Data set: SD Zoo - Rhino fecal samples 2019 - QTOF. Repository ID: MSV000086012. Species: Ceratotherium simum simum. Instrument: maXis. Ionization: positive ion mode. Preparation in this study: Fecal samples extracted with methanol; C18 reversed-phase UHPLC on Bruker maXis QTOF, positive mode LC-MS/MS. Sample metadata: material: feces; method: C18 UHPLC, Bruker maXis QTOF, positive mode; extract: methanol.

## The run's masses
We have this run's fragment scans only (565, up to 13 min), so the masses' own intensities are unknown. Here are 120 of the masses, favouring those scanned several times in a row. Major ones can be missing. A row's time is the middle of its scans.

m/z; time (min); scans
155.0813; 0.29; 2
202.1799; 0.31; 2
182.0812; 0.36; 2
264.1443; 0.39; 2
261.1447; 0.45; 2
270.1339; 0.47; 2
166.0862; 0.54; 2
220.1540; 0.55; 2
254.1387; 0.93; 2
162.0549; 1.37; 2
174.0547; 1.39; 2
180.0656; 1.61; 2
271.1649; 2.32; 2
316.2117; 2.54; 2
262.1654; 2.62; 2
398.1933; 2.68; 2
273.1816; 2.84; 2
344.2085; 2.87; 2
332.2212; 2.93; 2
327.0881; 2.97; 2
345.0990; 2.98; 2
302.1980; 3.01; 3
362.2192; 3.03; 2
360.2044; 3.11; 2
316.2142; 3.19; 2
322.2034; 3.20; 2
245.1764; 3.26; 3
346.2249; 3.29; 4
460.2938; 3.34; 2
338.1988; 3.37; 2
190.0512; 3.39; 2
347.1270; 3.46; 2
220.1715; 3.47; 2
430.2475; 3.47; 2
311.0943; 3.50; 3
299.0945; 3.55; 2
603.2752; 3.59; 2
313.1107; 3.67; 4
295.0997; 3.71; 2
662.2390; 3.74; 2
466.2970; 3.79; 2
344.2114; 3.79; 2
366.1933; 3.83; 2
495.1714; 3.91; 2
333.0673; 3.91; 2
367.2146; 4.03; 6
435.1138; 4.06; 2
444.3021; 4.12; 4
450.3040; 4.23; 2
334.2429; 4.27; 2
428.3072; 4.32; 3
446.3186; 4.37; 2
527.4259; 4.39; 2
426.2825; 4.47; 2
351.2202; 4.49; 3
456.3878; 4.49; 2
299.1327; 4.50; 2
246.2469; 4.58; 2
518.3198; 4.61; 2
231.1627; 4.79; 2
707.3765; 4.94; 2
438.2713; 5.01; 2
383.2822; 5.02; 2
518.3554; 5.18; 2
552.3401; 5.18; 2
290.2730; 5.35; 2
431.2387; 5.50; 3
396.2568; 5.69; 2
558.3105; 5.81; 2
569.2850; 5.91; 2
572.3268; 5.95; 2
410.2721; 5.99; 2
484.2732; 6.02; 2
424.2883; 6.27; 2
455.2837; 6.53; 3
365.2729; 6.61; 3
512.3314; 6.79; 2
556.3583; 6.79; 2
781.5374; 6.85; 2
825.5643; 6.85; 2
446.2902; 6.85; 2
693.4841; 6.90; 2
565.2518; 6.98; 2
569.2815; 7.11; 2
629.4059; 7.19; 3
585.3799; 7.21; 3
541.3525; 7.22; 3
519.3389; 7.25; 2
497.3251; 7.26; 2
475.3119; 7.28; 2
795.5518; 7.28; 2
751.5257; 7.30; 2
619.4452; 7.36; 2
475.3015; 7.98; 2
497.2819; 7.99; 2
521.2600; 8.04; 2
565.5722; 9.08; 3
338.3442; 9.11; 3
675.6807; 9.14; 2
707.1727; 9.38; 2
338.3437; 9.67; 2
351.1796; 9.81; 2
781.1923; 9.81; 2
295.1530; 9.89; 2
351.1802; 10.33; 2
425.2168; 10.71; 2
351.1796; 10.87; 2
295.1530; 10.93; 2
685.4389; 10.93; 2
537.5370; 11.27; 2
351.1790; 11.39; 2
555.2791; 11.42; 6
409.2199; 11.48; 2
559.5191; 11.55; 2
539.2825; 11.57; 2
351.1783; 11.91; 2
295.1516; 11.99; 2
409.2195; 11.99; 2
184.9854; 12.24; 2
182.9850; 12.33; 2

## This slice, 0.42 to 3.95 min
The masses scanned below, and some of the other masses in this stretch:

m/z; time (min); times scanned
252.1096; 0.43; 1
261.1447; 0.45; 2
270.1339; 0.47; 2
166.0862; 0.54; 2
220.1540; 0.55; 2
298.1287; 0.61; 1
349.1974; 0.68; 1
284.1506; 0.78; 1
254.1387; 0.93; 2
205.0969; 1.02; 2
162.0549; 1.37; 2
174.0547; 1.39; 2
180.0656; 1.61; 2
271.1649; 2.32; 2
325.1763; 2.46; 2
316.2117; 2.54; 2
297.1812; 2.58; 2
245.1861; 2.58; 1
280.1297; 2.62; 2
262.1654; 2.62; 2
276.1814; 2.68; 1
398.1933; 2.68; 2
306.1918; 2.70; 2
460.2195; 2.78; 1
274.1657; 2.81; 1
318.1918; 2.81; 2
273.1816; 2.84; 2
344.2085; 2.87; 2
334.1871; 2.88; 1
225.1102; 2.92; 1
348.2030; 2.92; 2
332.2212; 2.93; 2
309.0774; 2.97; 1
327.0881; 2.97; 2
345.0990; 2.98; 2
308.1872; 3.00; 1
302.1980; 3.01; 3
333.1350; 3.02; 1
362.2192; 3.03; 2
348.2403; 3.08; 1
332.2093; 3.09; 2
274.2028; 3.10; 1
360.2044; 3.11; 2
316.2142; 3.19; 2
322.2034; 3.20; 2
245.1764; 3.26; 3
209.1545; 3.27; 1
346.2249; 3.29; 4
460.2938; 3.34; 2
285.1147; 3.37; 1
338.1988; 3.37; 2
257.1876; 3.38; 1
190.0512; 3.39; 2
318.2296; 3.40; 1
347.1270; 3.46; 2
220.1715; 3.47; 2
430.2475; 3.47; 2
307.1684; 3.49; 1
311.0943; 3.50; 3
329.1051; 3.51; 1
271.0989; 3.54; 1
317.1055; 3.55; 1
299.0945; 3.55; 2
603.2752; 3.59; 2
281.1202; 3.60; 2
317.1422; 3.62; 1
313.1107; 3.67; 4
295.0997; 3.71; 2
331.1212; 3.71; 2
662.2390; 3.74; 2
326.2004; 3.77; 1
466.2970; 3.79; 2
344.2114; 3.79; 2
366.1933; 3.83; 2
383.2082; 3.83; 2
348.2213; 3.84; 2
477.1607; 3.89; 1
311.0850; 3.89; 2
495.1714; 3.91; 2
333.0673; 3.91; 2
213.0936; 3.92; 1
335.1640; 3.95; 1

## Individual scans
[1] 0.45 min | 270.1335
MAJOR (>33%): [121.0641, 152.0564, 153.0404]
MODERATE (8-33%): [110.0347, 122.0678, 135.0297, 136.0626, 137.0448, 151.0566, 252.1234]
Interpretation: Best ion formula, uncertain: C11H21NNaO5+. Another ion of the same compound would help confirm this. (p = 0.54)

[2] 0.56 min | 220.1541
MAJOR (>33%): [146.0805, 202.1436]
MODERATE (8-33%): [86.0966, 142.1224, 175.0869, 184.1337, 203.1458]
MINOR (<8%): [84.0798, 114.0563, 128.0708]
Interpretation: Assigned product ions: 202.1436 C10H20NO3+, 146.0805 C6H12NO3+. Tentatively Miglustat, CCCCN1CC(O)C(O)C(O)C1CO (C10H21NO4, [M+H]+). (p = 0.50).
Ranked candidates for C10H21NO4 [M+H]+: Miglustat, CCCCN1CC(O)C(O)C(O)C1CO, p=0.50; CCCCCN1CC(O)C(O)C(O)C1O (in silico), p=0.04; not listed, p=0.46

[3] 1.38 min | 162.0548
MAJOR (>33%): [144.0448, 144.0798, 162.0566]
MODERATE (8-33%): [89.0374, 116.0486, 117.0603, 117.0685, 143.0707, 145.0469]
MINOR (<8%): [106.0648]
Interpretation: C9H8NO2+; most likely C9H7NO2 as [M+H]+. No structure assigned. This scan alone may not settle the call. (p = 0.89).
Ranked candidates for C9H7NO2 [M+H]+: 2,8-Quinolinediol, O=c1ccc2cccc(O)c2[nH]1, p=0.06; quinoline-2,6-diol, Oc1ccc2nc(O)ccc2c1, p=0.06; 2,4-Quinolinediol, Oc1cc(O)c2ccccc2n1, p=0.05; 1,5-isoquinolinediol, O=c1[nH]ccc2c(O)cccc12, p=0.04; 7-hydroxy-1H-quinolin-2-one, O=c1ccc2ccc(O)cc2[nH]1, p=0.03; not listed, p=0.76

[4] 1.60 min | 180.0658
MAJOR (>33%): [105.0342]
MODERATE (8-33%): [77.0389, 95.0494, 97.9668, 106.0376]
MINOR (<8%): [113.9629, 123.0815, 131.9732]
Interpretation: Ion formula C9H10NO3+; adduct and structure open. (p = 0.93) Class: Benzene and substituted derivatives. This scan alone may not settle the call.

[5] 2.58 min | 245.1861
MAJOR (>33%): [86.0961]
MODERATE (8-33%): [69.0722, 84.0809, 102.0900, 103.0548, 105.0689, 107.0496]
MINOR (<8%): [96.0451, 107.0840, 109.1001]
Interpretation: Assigned product ions: 103.0548 C8H7+, 102.0900 C5H12NO+, 86.0961 C5H12N+. C12H25N2O3+; most likely C12H24N2O3 as [M+H]+. No structure assigned. (p = 0.76). Class: Carboxylic acids and derivatives.
Ranked candidates for C12H24N2O3 [M+H]+: Leucylleucine, CC(C)CC(N)C(=O)NC(CC(C)C)C(=O)O, p=0.11; H-Leu-Ile-OH, CCC(C)C(NC(=O)C(N)CC(C)C)C(=O)O, p=0.05; not listed, p=0.84

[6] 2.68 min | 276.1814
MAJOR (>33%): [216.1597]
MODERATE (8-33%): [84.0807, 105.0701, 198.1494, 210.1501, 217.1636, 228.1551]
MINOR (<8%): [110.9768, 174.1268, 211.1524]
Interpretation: Fragments: 216.1597 C11H22NO3+, 210.1501 C12H20NO2+, 198.1494 C11H20NO2+, 174.1268 C12H16N+, 105.0701 C8H9+, 84.0807 C5H10N+. Best ion formula, uncertain: C13H26NO5+. (p = 0.57)

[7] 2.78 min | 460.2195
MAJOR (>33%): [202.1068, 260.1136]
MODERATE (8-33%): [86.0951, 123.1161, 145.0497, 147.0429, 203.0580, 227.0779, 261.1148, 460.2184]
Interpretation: Fragments: 260.1136 C11H18NO6+, 202.1068 C9H16NO4+, 123.1161 C9H15+. Best ion formula, uncertain: C21H34NO10+. (p = 0.58).
Ranked candidates for C21H33NO10 [M+H]+: CC1(C)CC(OC(=O)CCC(=O)O)CC(C)(C)N1CCOC(=O)CCC(=O)OCC(=O)O (in silico), p=0.11; not listed, p=0.89

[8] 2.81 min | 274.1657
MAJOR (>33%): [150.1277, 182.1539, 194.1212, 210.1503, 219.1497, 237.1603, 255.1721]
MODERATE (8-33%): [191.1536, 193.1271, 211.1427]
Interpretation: C13H24NO5+; most likely C13H23NO5 as [M+H]+. No structure assigned. This scan alone may not settle the call. (p = 0.76)

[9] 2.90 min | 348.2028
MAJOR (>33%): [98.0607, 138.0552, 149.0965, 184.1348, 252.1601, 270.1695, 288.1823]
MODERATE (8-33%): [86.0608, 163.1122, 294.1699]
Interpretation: Best ion formula, uncertain: C16H30NO7+. This scan alone may not settle the call. (p = 0.72)

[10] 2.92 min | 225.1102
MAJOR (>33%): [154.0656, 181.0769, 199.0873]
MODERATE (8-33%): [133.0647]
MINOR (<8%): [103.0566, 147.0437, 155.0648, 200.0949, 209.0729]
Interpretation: Best ion formula, uncertain: C12H17O4+. This scan alone may not settle the call. Some main peaks are unassigned, so the spectrum may be mixed.

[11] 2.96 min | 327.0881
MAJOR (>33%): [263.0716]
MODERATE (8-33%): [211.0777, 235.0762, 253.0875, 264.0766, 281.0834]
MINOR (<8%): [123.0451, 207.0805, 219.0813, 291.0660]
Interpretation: Fragment formulas: 281.0834 C17H13O4+, 263.0716 C17H11O3+, 235.0762 C16H11O2+. C18H15O6+; most likely C18H14O6 as [M+H]+. No structure assigned. (p = 0.85)

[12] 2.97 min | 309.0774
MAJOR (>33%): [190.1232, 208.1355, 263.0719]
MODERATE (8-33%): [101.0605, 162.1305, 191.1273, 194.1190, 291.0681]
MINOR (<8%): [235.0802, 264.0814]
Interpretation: Best ion formula, uncertain: C18H13O5+. This scan alone may not settle the call. Some main peaks are unassigned, so the spectrum may be mixed.

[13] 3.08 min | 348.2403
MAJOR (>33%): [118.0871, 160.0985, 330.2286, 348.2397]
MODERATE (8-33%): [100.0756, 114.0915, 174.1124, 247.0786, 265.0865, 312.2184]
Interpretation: Best ion formula, uncertain: C17H34NO6+. This scan alone may not settle the call. (p = 0.73)

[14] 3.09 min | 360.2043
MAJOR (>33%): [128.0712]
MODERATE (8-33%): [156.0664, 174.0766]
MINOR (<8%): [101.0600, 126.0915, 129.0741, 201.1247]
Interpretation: Peaks explained: 174.0766 C7H12NO4+, 156.0664 C7H10NO3+, 128.0712 C6H10NO2+. C17H30NO7+; most likely C17H29NO7 as [M+H]+. No structure assigned. (p = 0.88) Class: Carboxylic acids and derivatives.

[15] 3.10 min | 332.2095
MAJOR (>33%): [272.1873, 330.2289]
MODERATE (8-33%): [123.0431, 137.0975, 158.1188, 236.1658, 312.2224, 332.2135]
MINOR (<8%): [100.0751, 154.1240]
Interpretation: Best ion formula, uncertain: C16H30NO6+. This scan alone may not settle the call. (p = 0.64)

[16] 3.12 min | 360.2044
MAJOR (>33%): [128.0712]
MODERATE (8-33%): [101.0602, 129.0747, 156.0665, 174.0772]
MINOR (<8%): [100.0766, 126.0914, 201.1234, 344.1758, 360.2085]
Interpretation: Peaks explained: 174.0772 C7H12NO4+, 156.0665 C7H10NO3+, 128.0712 C6H10NO2+, 101.0602 C5H9O2+. C17H30NO7+; most likely C17H29NO7 as [M+H]+. No structure assigned. (p = 0.86)

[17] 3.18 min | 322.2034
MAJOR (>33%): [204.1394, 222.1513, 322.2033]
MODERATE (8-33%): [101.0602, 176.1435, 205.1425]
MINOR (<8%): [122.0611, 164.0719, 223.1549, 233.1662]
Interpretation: Assigned product ions: 222.1513 C13H20NO2+, 204.1394 C13H18NO+, 176.1435 C12H18N+, 101.0602 C5H9O2+. Best ion formula, uncertain: C18H28NO4+. (p = 0.66).
Ranked candidates for C18H27NO4 [M+H]+: CCCCCCC1=CC(=NOC(=O)CCCOC)C(C)=CC1=O, p=0.12; not listed, p=0.88

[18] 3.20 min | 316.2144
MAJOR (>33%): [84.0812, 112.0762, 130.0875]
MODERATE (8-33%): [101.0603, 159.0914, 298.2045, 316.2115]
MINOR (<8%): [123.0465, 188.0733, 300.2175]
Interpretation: Assigned product ions: 130.0875 C6H12NO2+, 112.0762 C6H10NO+, 84.0812 C5H10N+. Best ion formula, uncertain: C16H30NO5+. (p = 0.82)

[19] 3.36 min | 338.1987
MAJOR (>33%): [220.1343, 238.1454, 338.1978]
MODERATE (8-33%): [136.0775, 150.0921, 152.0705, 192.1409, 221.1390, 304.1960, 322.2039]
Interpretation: C18H28NO5+; most likely C18H27NO5 as [M+H]+. No structure assigned. This scan alone may not settle the call. (p = 0.77)

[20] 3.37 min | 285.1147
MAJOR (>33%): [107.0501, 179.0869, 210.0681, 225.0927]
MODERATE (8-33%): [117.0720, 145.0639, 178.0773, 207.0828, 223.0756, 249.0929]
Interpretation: Fragment formulas: 225.0927 C15H13O2+, 207.0828 C15H11O+, 179.0869 C14H11+, 107.0501 C7H7O+. C17H17O4+; most likely C17H16O4 as [M+H]+. No structure assigned. (p = 0.74)

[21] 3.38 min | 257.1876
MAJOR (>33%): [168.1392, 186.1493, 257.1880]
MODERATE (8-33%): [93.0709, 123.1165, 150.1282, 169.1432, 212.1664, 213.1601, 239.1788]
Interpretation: Best ion formula, uncertain: C13H25N2O3+. This scan alone may not settle the call. (p = 0.63)

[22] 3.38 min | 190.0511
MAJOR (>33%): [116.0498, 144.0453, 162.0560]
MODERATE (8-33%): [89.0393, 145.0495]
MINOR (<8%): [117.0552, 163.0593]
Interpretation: Fragments: 162.0560 C9H8NO2+, 144.0453 C9H6NO+, 116.0498 C8H6N+. [M+H]+ of C10H7NO3; a weak lead is Kynurenic acid, O=C(O)c1cc(=O)c2ccccc2[nH]1 or something close to it. (p = 0.51). Class: Quinolines and derivatives.
Ranked candidates for C10H7NO3 [M+H]+: Kynurenic acid, O=C(O)c1cc(=O)c2ccccc2[nH]1, p=0.48; 8-hydroxy-2-quinolinecarboxylic acid, O=C(O)c1ccc2cccc(O)c2n1, p=0.05; not listed, p=0.47

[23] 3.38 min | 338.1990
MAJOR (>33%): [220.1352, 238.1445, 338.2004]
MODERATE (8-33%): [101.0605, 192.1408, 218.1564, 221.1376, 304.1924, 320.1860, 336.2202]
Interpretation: Assigned product ions: 238.1445 C13H20NO3+, 220.1352 C13H18NO2+, 192.1408 C12H18NO+. C18H28NO5+; most likely C18H27NO5 as [M+H]+. No structure assigned. (p = 0.79)

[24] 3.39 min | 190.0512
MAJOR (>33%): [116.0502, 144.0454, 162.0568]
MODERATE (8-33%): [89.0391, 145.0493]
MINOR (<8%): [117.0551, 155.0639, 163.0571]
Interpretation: Peaks explained: 162.0568 C9H8NO2+, 144.0454 C9H6NO+, 116.0502 C8H6N+. [M+H]+ of C10H7NO3, probably Kynurenic acid, O=C(O)c1cc(=O)c2ccccc2[nH]1. (p = 0.89). Class: Quinolines and derivatives.
Ranked candidates for C10H7NO3 [M+H]+: Kynurenic acid, O=C(O)c1cc(=O)c2ccccc2[nH]1, p=0.89; not listed, p=0.11

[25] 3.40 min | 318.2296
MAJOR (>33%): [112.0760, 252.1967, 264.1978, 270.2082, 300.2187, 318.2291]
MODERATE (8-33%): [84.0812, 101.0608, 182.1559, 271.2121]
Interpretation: Peaks explained: 300.2187 C16H30NO4+, 270.2082 C15H28NO3+. Best ion formula, uncertain: C16H32NO5+. (p = 0.51)

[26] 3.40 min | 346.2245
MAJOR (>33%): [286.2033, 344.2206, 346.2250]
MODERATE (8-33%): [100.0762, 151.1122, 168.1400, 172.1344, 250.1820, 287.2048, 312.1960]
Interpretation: Assigned ions: 286.2033 C15H28NO4+, 250.1820 C15H24NO2+, 168.1400 C10H18NO+, 100.0762 C5H10NO+. C17H32NO6+; most likely C17H31NO6 as [M+H]+. No structure assigned. (p = 0.82)

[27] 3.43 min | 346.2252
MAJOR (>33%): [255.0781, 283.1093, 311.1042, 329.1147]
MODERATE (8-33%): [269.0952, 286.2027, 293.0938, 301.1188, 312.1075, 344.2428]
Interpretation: Best ion formula, uncertain: C17H32NO6+. This scan alone may not settle the call. Some main peaks are unassigned, so the spectrum may be mixed.

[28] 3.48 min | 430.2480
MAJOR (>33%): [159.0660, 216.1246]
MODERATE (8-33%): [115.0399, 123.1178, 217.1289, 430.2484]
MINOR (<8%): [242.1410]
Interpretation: Peaks explained: 216.1246 C10H18NO4+, 159.0660 C7H11O4+. [M+H]+ of C21H35NO8, probably COC(=O)CCC(=O)OCCN1C(C)(C)CC(OC(=O)CCC(=O)OC)CC1(C)C. (p = 0.78). Class: Carboxylic acids and derivatives.
Ranked candidates for C21H35NO8 [M+H]+: COC(=O)CCC(=O)OCCN1C(C)(C)CC(OC(=O)CCC(=O)OC)CC1(C)C, p=0.78; not listed, p=0.22

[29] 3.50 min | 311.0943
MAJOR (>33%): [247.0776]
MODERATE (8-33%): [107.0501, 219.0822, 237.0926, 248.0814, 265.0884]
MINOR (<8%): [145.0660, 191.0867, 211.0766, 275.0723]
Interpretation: Fragments: 247.0776 C17H11O2+, 237.0926 C16H13O2+, 219.0822 C16H11O+, 107.0501 C7H7O+. C18H15O5+; most likely C18H14O5 as [M+H]+. No structure assigned. (p = 0.88)

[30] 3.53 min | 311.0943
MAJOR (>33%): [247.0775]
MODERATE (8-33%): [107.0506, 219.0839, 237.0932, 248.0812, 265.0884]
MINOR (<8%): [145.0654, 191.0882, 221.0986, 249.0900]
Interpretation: Assigned product ions: 247.0775 C17H11O2+, 237.0932 C16H13O2+. C18H15O5+; most likely C18H14O5 as [M+H]+. No structure assigned. (p = 0.88)

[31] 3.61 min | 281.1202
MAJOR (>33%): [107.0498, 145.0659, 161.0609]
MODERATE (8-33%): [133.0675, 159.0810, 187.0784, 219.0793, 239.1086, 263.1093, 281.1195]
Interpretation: Fragments: 263.1093 C18H15O2+, 239.1086 C16H15O2+, 219.0793 C16H11O+, 161.0609 C10H9O2+, 145.0659 C10H9O+, 107.0498 C7H7O+. Ion formula C18H17O3+; adduct and structure open. (p = 1.00).
Ranked candidates: Enterolactone, O=C1OCC(Cc2cccc(O)c2)C1Cc1cccc(O)c1 as [M+H-H2O]+, p=0.24; O=CC(=Cc1ccc(O)cc1)CC=Cc1ccc(O)cc1 as [M+H]+, p=0.09; not listed, p=0.67

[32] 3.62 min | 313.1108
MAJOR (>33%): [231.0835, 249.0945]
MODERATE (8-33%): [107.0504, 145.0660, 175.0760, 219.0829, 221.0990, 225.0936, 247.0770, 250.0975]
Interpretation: Assigned ions: 231.0835 C17H11O+, 221.0990 C16H13O+, 107.0504 C7H7O+. C18H17O5+; most likely C18H16O5 as [M+H]+. No structure assigned. (p = 0.91)

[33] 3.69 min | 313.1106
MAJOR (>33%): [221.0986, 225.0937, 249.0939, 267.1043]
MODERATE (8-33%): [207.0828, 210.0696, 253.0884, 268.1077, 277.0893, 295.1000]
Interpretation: Assigned ions: 267.1043 C17H15O3+, 249.0939 C17H13O2+. C18H17O5+; most likely C18H16O5 as [M+H]+. No structure assigned. (p = 0.90)

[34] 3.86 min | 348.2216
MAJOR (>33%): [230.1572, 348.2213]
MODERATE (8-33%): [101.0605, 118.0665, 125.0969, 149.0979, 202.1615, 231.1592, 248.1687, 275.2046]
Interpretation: Peaks explained: 125.0969 C8H13O+, 118.0665 C8H8N+. Ion formula C20H30NO4+; adduct and structure open.

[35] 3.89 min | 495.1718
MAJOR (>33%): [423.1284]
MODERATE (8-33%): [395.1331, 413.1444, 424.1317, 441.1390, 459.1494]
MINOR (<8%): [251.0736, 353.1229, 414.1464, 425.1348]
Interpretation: Peaks explained: 459.1494 C27H23O7+, 441.1390 C27H21O6+, 395.1331 C19H23O9+. Best ion formula, uncertain: C27H27O9+. Some main peaks are unassigned, so the spectrum may be mixed.

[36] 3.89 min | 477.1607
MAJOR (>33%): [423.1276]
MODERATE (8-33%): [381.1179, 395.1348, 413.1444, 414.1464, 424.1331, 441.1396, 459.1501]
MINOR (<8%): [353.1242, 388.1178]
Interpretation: C27H25O8+; most likely C27H24O8 as [M+H]+. No structure assigned. (p = 0.87)

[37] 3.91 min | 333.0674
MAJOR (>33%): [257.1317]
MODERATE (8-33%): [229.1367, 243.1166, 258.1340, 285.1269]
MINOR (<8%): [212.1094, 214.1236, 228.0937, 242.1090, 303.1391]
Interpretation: Likely metal adduct ion. (p = 0.50)

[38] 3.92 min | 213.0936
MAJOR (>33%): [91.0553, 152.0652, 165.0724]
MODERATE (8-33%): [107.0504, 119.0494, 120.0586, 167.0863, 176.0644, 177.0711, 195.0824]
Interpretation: C14H13O2+; most likely C14H12O2 as [M+H]+. No structure assigned. (p = 0.89).
Ranked candidates for C14H12O2 [M+H]+: 3-[(E)-2-(4-hydroxyphenyl)ethenyl]phenol, Oc1ccc(C=Cc2cccc(O)c2)cc1, p=0.08; stilbene-4,4'-diol, Oc1ccc(C=Cc2ccc(O)cc2)cc1, p=0.07; not listed, p=0.85

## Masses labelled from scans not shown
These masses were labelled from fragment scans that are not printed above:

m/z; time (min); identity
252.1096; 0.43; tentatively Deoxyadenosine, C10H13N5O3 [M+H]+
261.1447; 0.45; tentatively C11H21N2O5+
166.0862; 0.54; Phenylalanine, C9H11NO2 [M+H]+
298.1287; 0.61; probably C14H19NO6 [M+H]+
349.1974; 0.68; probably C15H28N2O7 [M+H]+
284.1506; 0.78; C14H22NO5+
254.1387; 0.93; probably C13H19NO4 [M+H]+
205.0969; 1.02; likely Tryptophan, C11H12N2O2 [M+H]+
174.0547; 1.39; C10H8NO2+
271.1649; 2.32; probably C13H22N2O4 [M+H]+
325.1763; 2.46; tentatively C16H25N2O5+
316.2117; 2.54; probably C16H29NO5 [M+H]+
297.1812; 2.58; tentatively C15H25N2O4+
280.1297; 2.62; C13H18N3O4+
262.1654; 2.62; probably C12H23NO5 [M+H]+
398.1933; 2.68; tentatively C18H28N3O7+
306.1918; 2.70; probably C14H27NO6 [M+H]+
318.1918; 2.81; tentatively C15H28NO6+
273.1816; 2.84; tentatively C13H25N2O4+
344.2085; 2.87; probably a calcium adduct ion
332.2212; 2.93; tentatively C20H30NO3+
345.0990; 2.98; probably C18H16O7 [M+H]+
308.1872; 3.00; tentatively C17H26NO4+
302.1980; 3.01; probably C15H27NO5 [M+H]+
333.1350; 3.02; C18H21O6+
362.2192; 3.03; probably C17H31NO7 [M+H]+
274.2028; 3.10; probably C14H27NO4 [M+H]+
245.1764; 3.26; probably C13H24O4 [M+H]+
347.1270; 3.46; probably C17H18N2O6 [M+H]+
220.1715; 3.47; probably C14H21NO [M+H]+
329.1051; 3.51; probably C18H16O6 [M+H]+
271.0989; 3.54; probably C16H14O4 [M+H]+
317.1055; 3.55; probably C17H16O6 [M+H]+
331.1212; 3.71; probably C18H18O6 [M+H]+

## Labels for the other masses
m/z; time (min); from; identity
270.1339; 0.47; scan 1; tentatively C11H21NNaO5+
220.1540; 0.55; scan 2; tentatively Miglustat, C10H21NO4 [M+H]+
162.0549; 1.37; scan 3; probably C9H7NO2 [M+H]+
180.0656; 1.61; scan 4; probably C9H10NO3+
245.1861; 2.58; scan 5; probably C12H24N2O3 [M+H]+
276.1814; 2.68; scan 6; tentatively C13H26NO5+
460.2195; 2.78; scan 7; tentatively C21H34NO10+
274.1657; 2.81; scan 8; probably C13H23NO5 [M+H]+
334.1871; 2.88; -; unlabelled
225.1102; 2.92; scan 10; tentatively C12H17O4+ (the spectrum may be mixed)
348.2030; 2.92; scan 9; tentatively C16H30NO7+
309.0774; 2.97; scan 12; tentatively C18H13O5+ (the spectrum may be mixed)
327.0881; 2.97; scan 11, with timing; probably [M+H-H2O]+ of the molecule that gives 345.0990 (C18H16O7)
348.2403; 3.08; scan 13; tentatively C17H34NO6+
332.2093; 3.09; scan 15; tentatively C16H30NO6+
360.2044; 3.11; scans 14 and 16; probably C17H29NO7 [M+H]+
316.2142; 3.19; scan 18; tentatively C16H30NO5+
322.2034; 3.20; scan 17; tentatively C18H28NO4+
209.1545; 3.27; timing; probably [M+H-2H2O]+ of the molecule that gives 245.1764 (C13H24O4)
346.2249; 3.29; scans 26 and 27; probably C17H31NO6 [M+H]+
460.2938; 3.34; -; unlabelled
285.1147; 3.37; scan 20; probably C17H16O4 [M+H]+
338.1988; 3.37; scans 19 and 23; probably C18H27NO5 [M+H]+
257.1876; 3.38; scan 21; tentatively C13H25N2O3+
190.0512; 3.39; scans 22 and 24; likely Kynurenic acid, C10H7NO3 [M+H]+
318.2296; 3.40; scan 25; tentatively C16H32NO5+
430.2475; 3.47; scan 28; likely COC(=O)CCC(=O)OCCN1C(C)(C)CC(OC(=O)CCC(=O)OC)CC1(C)C, C21H35NO8 [M+H]+, usually a lab contaminant
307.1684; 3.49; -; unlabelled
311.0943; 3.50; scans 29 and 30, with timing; probably [M+H-H2O]+ of the molecule that gives 329.1051 (C18H16O6)
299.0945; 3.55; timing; probably [M+H-H2O]+ of the molecule that gives 317.1055 (C17H16O6)
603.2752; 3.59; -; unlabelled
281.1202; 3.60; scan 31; C18H17O3+
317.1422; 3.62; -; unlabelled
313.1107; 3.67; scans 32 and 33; probably C18H16O5 [M+H]+
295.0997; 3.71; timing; probably [M+H-2H2O]+ of the molecule that gives 331.1212 (C18H18O6)
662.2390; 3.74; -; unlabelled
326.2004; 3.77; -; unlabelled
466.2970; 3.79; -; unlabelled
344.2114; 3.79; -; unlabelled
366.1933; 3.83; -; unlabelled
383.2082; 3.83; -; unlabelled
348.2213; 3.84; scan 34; probably C20H30NO4+
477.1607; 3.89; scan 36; probably C27H24O8 [M+H]+
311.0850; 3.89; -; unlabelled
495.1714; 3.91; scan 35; tentatively C27H27O9+ (the spectrum may be mixed)
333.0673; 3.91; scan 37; probably a metal adduct ion
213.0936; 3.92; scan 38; probably C14H12O2 [M+H]+
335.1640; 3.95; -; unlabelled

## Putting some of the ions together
- At 2.98 min, 2 masses probably come from one molecule, C18H16O7: 345.0990 [M+H]+ and 327.0881 [M+H-H2O]+.
- At 3.26 min, 2 masses probably come from one molecule, C13H24O4: 245.1764 [M+H]+ and 209.1545 [M+H-2H2O]+.
- At 3.51 min, 2 masses probably come from one molecule, C18H16O6: 329.1051 [M+H]+ and 311.0943 [M+H-H2O]+.
- At 3.55 min, 2 masses probably come from one molecule, C17H16O6: 317.1055 [M+H]+ and 299.0945 [M+H-H2O]+.
- At 3.71 min, 2 masses probably come from one molecule, C18H18O6: 331.1212 [M+H]+ and 295.0997 [M+H-2H2O]+.